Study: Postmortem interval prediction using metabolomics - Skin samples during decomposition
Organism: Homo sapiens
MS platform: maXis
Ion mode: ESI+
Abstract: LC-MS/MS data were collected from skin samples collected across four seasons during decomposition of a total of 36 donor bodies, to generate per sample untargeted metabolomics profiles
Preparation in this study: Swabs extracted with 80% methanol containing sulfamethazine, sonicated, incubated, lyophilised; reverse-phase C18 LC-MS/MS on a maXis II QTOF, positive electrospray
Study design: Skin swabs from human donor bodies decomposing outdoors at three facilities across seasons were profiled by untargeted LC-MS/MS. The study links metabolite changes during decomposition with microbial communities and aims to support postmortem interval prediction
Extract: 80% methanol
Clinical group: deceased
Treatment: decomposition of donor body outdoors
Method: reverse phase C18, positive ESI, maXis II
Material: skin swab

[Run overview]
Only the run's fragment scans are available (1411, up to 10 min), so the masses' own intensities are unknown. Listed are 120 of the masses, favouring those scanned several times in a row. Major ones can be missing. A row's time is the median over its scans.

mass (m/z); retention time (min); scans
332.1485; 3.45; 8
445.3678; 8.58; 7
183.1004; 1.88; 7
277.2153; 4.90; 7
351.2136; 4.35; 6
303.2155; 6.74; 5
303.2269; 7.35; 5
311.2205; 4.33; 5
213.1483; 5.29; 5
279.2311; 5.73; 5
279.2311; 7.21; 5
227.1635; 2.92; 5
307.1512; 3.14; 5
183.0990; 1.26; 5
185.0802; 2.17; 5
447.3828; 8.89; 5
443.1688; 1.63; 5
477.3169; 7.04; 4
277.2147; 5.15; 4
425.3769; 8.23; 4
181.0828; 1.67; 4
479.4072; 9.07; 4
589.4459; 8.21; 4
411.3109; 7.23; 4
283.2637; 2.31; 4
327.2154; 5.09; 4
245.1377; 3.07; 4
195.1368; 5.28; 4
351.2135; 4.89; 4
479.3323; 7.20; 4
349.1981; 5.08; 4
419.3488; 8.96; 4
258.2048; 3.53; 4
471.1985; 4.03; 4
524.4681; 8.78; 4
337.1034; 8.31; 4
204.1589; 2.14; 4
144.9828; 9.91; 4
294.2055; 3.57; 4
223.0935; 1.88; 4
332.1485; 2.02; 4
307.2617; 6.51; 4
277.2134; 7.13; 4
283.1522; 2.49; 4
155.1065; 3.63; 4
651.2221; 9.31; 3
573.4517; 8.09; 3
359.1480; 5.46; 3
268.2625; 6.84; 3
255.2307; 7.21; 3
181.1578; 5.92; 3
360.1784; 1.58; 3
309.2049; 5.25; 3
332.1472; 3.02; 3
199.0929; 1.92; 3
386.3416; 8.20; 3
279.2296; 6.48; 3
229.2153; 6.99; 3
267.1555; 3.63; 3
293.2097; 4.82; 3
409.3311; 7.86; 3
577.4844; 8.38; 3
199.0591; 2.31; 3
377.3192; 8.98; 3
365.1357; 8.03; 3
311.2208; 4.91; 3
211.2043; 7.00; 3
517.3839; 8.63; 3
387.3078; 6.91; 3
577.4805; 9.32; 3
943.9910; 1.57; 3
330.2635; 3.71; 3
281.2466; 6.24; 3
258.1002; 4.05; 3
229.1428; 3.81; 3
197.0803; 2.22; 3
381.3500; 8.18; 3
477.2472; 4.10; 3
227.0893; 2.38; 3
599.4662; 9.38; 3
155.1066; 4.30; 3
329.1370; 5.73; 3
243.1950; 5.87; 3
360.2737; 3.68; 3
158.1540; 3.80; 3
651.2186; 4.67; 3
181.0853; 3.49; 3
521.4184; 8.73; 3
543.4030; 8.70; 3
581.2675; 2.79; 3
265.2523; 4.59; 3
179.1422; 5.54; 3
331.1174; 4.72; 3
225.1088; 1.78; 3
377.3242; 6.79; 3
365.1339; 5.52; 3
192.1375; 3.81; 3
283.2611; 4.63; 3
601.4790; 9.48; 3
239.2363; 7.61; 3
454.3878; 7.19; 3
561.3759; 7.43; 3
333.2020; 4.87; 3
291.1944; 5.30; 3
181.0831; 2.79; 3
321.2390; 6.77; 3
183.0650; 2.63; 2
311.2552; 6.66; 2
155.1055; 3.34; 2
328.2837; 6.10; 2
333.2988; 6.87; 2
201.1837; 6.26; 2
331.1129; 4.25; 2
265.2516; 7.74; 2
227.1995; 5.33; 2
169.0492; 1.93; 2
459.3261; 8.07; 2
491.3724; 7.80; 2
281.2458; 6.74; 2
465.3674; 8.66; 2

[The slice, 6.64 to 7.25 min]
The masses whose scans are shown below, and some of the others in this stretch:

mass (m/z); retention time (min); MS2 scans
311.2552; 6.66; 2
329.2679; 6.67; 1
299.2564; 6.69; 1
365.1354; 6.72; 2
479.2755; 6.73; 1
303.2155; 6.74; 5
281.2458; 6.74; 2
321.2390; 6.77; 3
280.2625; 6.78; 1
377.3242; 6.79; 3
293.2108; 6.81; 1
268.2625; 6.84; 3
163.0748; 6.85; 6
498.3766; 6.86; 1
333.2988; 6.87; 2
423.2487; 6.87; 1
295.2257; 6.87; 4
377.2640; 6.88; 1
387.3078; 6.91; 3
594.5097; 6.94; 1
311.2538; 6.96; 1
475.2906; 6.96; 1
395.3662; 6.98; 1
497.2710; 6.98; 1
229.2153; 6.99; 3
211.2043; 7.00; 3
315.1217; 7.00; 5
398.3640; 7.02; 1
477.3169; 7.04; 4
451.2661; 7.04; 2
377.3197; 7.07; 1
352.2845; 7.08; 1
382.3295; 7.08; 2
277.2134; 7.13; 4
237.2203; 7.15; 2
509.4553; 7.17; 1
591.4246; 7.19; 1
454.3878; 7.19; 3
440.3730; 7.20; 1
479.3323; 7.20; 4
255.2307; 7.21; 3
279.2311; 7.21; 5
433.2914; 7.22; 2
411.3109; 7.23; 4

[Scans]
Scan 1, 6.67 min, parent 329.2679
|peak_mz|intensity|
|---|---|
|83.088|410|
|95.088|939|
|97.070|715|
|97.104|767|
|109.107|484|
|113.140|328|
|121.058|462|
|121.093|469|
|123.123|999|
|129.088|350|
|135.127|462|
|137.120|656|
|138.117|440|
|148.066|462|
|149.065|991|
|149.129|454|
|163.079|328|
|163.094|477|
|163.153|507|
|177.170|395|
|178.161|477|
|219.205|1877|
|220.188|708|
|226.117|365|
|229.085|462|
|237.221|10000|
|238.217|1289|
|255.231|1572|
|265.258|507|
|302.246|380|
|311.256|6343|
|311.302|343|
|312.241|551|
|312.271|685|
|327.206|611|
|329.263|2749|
C19H37O4+; most likely C19H36O4 as [M+H]+. No structure assigned. (p = 0.92).
Assigned peaks: 237.221 C16H29O+ (loss of C3H8O3); 255.231 C16H31O2+ (loss of C3H6O2); 311.256 C19H35O3+ (loss of H2O)

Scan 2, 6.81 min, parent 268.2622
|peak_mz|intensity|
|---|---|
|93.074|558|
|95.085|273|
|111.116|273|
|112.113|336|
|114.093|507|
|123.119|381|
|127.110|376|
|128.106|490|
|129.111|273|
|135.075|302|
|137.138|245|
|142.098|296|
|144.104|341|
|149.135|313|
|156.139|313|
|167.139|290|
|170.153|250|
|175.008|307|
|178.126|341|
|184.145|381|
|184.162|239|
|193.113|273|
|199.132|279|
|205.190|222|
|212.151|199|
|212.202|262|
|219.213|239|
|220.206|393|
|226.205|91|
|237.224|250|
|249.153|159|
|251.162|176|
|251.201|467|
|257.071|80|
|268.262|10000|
Tentative composition C17H34NO+. This scan alone may not settle the call.

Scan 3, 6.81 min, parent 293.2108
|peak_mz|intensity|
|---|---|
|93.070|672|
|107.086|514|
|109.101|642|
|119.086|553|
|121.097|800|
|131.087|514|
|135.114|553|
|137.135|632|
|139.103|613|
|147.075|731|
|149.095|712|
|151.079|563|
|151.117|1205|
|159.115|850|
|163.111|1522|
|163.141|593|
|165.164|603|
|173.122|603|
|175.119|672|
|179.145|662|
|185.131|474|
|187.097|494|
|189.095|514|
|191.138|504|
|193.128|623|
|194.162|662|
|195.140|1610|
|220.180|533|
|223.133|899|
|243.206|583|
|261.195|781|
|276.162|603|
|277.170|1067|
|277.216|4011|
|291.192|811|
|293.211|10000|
Tentative composition C18H29O3+.

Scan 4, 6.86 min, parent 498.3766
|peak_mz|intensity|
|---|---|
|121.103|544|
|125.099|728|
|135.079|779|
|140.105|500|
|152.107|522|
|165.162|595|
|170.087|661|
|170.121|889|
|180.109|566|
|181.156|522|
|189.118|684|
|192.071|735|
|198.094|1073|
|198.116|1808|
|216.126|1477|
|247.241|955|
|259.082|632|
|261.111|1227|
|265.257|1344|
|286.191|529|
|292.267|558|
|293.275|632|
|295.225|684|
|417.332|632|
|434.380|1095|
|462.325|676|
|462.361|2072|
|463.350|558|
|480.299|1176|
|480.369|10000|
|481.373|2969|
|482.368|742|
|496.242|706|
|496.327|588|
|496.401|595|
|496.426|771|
Tentative composition C28H52NO6+. (p = 0.81).
Assigned peaks: 121.103 C9H13+; 135.079 C9H11O+; 152.107 C9H14NO+; 165.162 C12H21+; 198.094 C13H12NO+; 247.241 C18H31+; 261.111 C15H17O4+; 292.267 C19H34NO+; 295.225 C18H31O3+; 417.332 C27H45O3+; 462.361 C28H48NO4+ (loss of 2 H2O); 480.369 C28H50NO5+ (loss of H2O)

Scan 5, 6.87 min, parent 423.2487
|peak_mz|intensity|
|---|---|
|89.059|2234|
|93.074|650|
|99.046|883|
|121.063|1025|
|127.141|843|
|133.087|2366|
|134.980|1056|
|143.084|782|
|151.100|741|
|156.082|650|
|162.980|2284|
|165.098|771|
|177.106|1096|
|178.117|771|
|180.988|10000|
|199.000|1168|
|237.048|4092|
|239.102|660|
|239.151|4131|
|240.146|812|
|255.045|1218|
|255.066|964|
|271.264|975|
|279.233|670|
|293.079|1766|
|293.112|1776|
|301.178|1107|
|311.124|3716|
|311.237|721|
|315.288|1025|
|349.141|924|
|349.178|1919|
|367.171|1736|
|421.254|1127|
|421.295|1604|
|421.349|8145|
Small ions: 99.046 C5H7O2+, 89.059 C4H9O2+.

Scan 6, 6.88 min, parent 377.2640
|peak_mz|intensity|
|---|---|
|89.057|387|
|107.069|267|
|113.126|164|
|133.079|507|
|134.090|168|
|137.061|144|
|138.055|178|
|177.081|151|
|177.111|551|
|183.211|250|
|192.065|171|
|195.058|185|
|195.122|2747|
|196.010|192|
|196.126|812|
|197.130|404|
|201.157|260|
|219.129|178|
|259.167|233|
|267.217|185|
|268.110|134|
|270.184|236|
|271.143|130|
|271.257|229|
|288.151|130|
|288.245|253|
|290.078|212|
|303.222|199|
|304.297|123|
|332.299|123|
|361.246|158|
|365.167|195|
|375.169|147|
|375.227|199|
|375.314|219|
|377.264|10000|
Tentative composition C21H38NaO4+. Another ion of the same compound would help confirm this.

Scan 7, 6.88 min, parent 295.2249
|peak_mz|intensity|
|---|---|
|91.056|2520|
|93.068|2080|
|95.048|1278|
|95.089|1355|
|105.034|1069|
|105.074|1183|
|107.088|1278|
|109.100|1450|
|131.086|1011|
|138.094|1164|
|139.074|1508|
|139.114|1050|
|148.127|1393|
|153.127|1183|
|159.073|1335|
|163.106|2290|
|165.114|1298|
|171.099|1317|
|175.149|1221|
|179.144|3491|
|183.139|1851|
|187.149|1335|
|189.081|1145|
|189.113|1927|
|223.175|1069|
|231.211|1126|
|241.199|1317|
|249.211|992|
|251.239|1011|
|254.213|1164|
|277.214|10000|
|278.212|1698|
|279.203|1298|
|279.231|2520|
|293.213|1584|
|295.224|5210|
Composition C18H31O3+; not identified further.

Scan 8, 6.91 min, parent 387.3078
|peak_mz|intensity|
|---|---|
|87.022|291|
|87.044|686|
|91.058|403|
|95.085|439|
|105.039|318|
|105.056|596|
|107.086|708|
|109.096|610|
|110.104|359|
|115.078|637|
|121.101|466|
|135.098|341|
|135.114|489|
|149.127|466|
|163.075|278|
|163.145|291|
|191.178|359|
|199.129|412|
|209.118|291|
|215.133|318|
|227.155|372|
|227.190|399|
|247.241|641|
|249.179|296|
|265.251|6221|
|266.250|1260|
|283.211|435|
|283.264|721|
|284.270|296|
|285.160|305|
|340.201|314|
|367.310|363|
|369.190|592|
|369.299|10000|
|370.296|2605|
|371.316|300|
C22H43O5+; most likely C22H42O5 as [M+H]+. No structure assigned. (p = 0.93). Likely class: Fatty Acyls.
Assigned peaks: 87.044 C4H7O2+; 95.085 C7H11+; 105.056 C4H9O3+; 107.086 C8H11+; 121.101 C9H13+; 265.251 C18H33O+ (loss of C4H10O4); 283.264 C18H35O2+ (loss of C4H8O3); 369.299 C22H41O4+ (loss of H2O)

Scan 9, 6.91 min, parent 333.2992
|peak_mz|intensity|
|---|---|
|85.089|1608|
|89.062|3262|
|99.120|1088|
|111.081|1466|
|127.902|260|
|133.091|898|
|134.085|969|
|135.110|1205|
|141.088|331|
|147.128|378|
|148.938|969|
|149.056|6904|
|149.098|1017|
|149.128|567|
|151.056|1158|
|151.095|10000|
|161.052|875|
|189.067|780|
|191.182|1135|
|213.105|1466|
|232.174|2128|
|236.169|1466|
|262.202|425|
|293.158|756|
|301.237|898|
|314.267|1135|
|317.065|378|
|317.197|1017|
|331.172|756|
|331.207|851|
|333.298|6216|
Tentative composition C19H41O4+.

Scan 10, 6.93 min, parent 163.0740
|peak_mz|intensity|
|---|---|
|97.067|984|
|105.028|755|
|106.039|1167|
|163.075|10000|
Composition C10H11O2+; not identified further. This scan alone may not settle the call.

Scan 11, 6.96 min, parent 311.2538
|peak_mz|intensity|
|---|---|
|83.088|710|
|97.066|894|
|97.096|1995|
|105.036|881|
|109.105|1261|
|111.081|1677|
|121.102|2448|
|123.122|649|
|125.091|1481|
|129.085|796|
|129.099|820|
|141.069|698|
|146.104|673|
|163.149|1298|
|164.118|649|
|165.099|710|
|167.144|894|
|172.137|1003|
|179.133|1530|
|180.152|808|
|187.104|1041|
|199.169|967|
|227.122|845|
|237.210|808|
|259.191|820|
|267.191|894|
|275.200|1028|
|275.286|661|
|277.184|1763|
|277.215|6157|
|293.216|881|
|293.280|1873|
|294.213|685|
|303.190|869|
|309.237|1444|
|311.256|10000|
Tentative composition C19H35O3+. This scan alone may not settle the call.

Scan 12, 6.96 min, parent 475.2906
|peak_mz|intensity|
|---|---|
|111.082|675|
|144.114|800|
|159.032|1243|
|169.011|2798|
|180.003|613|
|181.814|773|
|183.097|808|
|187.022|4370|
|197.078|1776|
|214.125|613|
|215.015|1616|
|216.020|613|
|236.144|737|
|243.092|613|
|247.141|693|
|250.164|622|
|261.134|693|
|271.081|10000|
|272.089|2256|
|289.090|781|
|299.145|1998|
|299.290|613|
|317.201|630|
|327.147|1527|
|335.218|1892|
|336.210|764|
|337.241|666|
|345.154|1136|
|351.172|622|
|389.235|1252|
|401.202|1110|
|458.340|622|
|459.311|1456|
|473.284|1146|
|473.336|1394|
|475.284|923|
Composition C24H43O9+; not identified further. This scan alone may not settle the call. Much of the strong signal is not assigned to this ion.

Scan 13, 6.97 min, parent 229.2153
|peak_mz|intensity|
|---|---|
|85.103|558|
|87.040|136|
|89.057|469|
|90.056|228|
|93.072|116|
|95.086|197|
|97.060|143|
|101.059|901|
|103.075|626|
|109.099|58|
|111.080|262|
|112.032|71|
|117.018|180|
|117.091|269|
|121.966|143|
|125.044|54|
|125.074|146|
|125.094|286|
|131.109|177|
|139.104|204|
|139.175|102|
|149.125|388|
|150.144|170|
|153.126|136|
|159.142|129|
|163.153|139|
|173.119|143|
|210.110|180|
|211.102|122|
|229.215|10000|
C14H29O2+; most likely C14H28O2 as [M+H]+. No structure assigned.

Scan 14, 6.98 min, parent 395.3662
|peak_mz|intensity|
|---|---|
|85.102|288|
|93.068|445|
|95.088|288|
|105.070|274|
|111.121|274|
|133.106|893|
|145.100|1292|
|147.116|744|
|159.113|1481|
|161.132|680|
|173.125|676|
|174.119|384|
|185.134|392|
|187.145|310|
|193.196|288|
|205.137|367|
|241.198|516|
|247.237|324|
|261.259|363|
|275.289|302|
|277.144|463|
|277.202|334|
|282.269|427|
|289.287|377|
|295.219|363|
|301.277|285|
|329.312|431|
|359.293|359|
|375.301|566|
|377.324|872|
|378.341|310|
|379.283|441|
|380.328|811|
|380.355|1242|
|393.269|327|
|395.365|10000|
Tentative composition C29H47+. This scan alone may not settle the call.

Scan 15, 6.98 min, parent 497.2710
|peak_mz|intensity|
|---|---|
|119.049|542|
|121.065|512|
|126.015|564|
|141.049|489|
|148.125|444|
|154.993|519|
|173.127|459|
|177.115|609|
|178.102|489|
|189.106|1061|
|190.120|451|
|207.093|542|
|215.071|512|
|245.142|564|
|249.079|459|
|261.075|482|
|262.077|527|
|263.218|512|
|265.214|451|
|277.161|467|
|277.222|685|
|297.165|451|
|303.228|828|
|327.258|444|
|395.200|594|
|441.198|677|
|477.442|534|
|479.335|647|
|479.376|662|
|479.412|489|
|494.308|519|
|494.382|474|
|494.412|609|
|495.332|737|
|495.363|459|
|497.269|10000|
Composition C24H42NaO9+; not identified further. Another ion of the same compound would help confirm this.

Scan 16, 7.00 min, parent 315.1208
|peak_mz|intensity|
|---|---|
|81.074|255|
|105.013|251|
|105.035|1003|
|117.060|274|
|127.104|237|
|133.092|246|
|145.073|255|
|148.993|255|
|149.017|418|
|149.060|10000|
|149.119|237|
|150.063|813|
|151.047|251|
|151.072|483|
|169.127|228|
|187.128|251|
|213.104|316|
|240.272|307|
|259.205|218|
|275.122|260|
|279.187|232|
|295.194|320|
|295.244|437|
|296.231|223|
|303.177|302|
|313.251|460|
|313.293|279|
C18H19O5+; most likely C18H18O5 as [M+H]+. No structure assigned. This scan alone may not settle the call. (p = 0.89).
Candidates for C18H18O5 [M+H]+, with the chance of each: 27% Diethylene glycol dibenzoate, O=C(OCCOCCOC(=O)c1ccccc1)c1ccccc1; 73% none of these
Assigned peaks: 105.035 C7H5O+; 149.060 C9H9O2+ (loss of C9H10O3)

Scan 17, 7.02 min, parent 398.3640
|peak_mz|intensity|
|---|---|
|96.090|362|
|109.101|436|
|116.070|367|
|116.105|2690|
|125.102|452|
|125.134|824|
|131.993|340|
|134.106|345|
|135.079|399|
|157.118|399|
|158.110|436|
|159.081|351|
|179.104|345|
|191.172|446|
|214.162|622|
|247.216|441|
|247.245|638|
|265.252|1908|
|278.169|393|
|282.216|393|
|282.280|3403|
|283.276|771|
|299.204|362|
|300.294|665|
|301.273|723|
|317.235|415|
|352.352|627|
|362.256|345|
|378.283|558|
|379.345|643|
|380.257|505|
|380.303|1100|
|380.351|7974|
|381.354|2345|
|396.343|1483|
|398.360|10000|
Tentative composition C24H48NO3+. (p = 0.54).
Assigned peaks: 109.101 C8H13+; 116.070 C5H10NO2+; 125.134 C9H17+; 265.252 C18H33O+ (loss of C6H15NO2); 282.280 C18H36NO+ (loss of C6H12O2); 301.273 C18H37O3+ (loss of C6H11N); 380.351 C24H46NO2+ (loss of H2O); 398.360 C24H48NO3+ (precursor)

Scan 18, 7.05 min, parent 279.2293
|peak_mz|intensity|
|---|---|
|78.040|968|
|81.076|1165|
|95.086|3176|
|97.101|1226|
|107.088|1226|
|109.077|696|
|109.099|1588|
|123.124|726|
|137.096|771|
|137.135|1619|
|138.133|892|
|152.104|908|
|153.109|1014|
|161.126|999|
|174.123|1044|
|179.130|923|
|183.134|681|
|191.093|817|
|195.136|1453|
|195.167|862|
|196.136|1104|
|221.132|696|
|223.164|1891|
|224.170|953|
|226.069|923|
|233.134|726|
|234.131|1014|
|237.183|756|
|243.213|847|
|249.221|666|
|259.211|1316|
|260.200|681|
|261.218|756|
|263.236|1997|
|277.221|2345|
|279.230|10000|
Composition C18H31O2+; not identified further. This scan alone may not settle the call.

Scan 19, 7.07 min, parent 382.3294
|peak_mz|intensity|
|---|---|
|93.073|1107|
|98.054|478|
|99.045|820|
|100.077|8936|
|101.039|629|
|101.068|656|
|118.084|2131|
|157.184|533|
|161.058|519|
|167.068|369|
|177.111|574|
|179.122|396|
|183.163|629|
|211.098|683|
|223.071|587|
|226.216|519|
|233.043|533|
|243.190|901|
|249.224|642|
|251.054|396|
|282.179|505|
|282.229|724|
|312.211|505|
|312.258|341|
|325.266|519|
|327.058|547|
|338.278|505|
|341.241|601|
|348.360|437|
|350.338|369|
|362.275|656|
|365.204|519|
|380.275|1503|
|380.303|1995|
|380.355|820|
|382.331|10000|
Composition C23H44NO3+; not identified further. (p = 0.93).
Assigned peaks: 99.045 C5H7O2+; 100.077 C5H10NO+; 101.039 C8H5+; 226.216 C14H28NO+ (loss of C9H16O2); 382.331 C23H44NO3+ (precursor)

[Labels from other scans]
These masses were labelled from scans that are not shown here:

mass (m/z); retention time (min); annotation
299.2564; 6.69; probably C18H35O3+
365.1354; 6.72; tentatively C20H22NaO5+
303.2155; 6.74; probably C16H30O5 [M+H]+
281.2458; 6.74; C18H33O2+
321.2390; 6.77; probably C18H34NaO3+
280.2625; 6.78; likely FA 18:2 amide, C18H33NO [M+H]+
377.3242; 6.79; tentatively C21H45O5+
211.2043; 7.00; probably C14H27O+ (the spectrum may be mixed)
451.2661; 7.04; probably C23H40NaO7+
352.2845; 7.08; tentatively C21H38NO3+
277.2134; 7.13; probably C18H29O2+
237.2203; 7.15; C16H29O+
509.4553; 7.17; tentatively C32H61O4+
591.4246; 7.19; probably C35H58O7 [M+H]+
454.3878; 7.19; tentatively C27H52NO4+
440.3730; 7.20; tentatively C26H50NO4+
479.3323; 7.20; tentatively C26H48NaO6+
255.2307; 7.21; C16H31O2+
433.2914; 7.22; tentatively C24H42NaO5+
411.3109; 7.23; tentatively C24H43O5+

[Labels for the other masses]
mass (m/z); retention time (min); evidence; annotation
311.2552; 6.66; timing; probably [M+H-H2O]+ of the molecule that gives 329.2679 (C19H36O4)
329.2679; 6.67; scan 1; probably C19H36O4 [M+H]+
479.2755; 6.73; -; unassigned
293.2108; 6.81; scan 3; tentatively C18H29O3+
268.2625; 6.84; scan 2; tentatively C17H34NO+
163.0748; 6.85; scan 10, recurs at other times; probably C10H11O2+ (perhaps background, or a peak's tail)
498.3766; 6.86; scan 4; tentatively C28H52NO6+
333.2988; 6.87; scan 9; tentatively C19H41O4+
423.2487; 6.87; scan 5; unassigned
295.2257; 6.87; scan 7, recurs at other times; probably C18H31O3+ (perhaps background, or a peak's tail)
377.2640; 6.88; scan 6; tentatively C21H38NaO4+
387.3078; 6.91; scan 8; probably C22H42O5 [M+H]+
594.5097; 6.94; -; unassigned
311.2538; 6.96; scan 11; tentatively C19H35O3+
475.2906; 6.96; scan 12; probably C24H43O9+ (the spectrum may be mixed)
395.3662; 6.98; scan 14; tentatively C29H47+
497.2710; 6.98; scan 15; probably C24H42NaO9+
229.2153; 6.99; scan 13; probably C14H28O2 [M+H]+
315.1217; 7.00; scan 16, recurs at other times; probably C18H18O5 [M+H]+ (perhaps background, or a peak's tail)
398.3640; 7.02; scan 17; tentatively C24H48NO3+
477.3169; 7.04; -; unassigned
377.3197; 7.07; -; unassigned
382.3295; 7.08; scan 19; C23H44NO3+
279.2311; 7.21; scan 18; probably C18H31O2+

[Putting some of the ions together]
- At 6.67 min, 2 masses probably come from one molecule, C19H36O4: 329.2679 [M+H]+ and 311.2552 [M+H-H2O]+.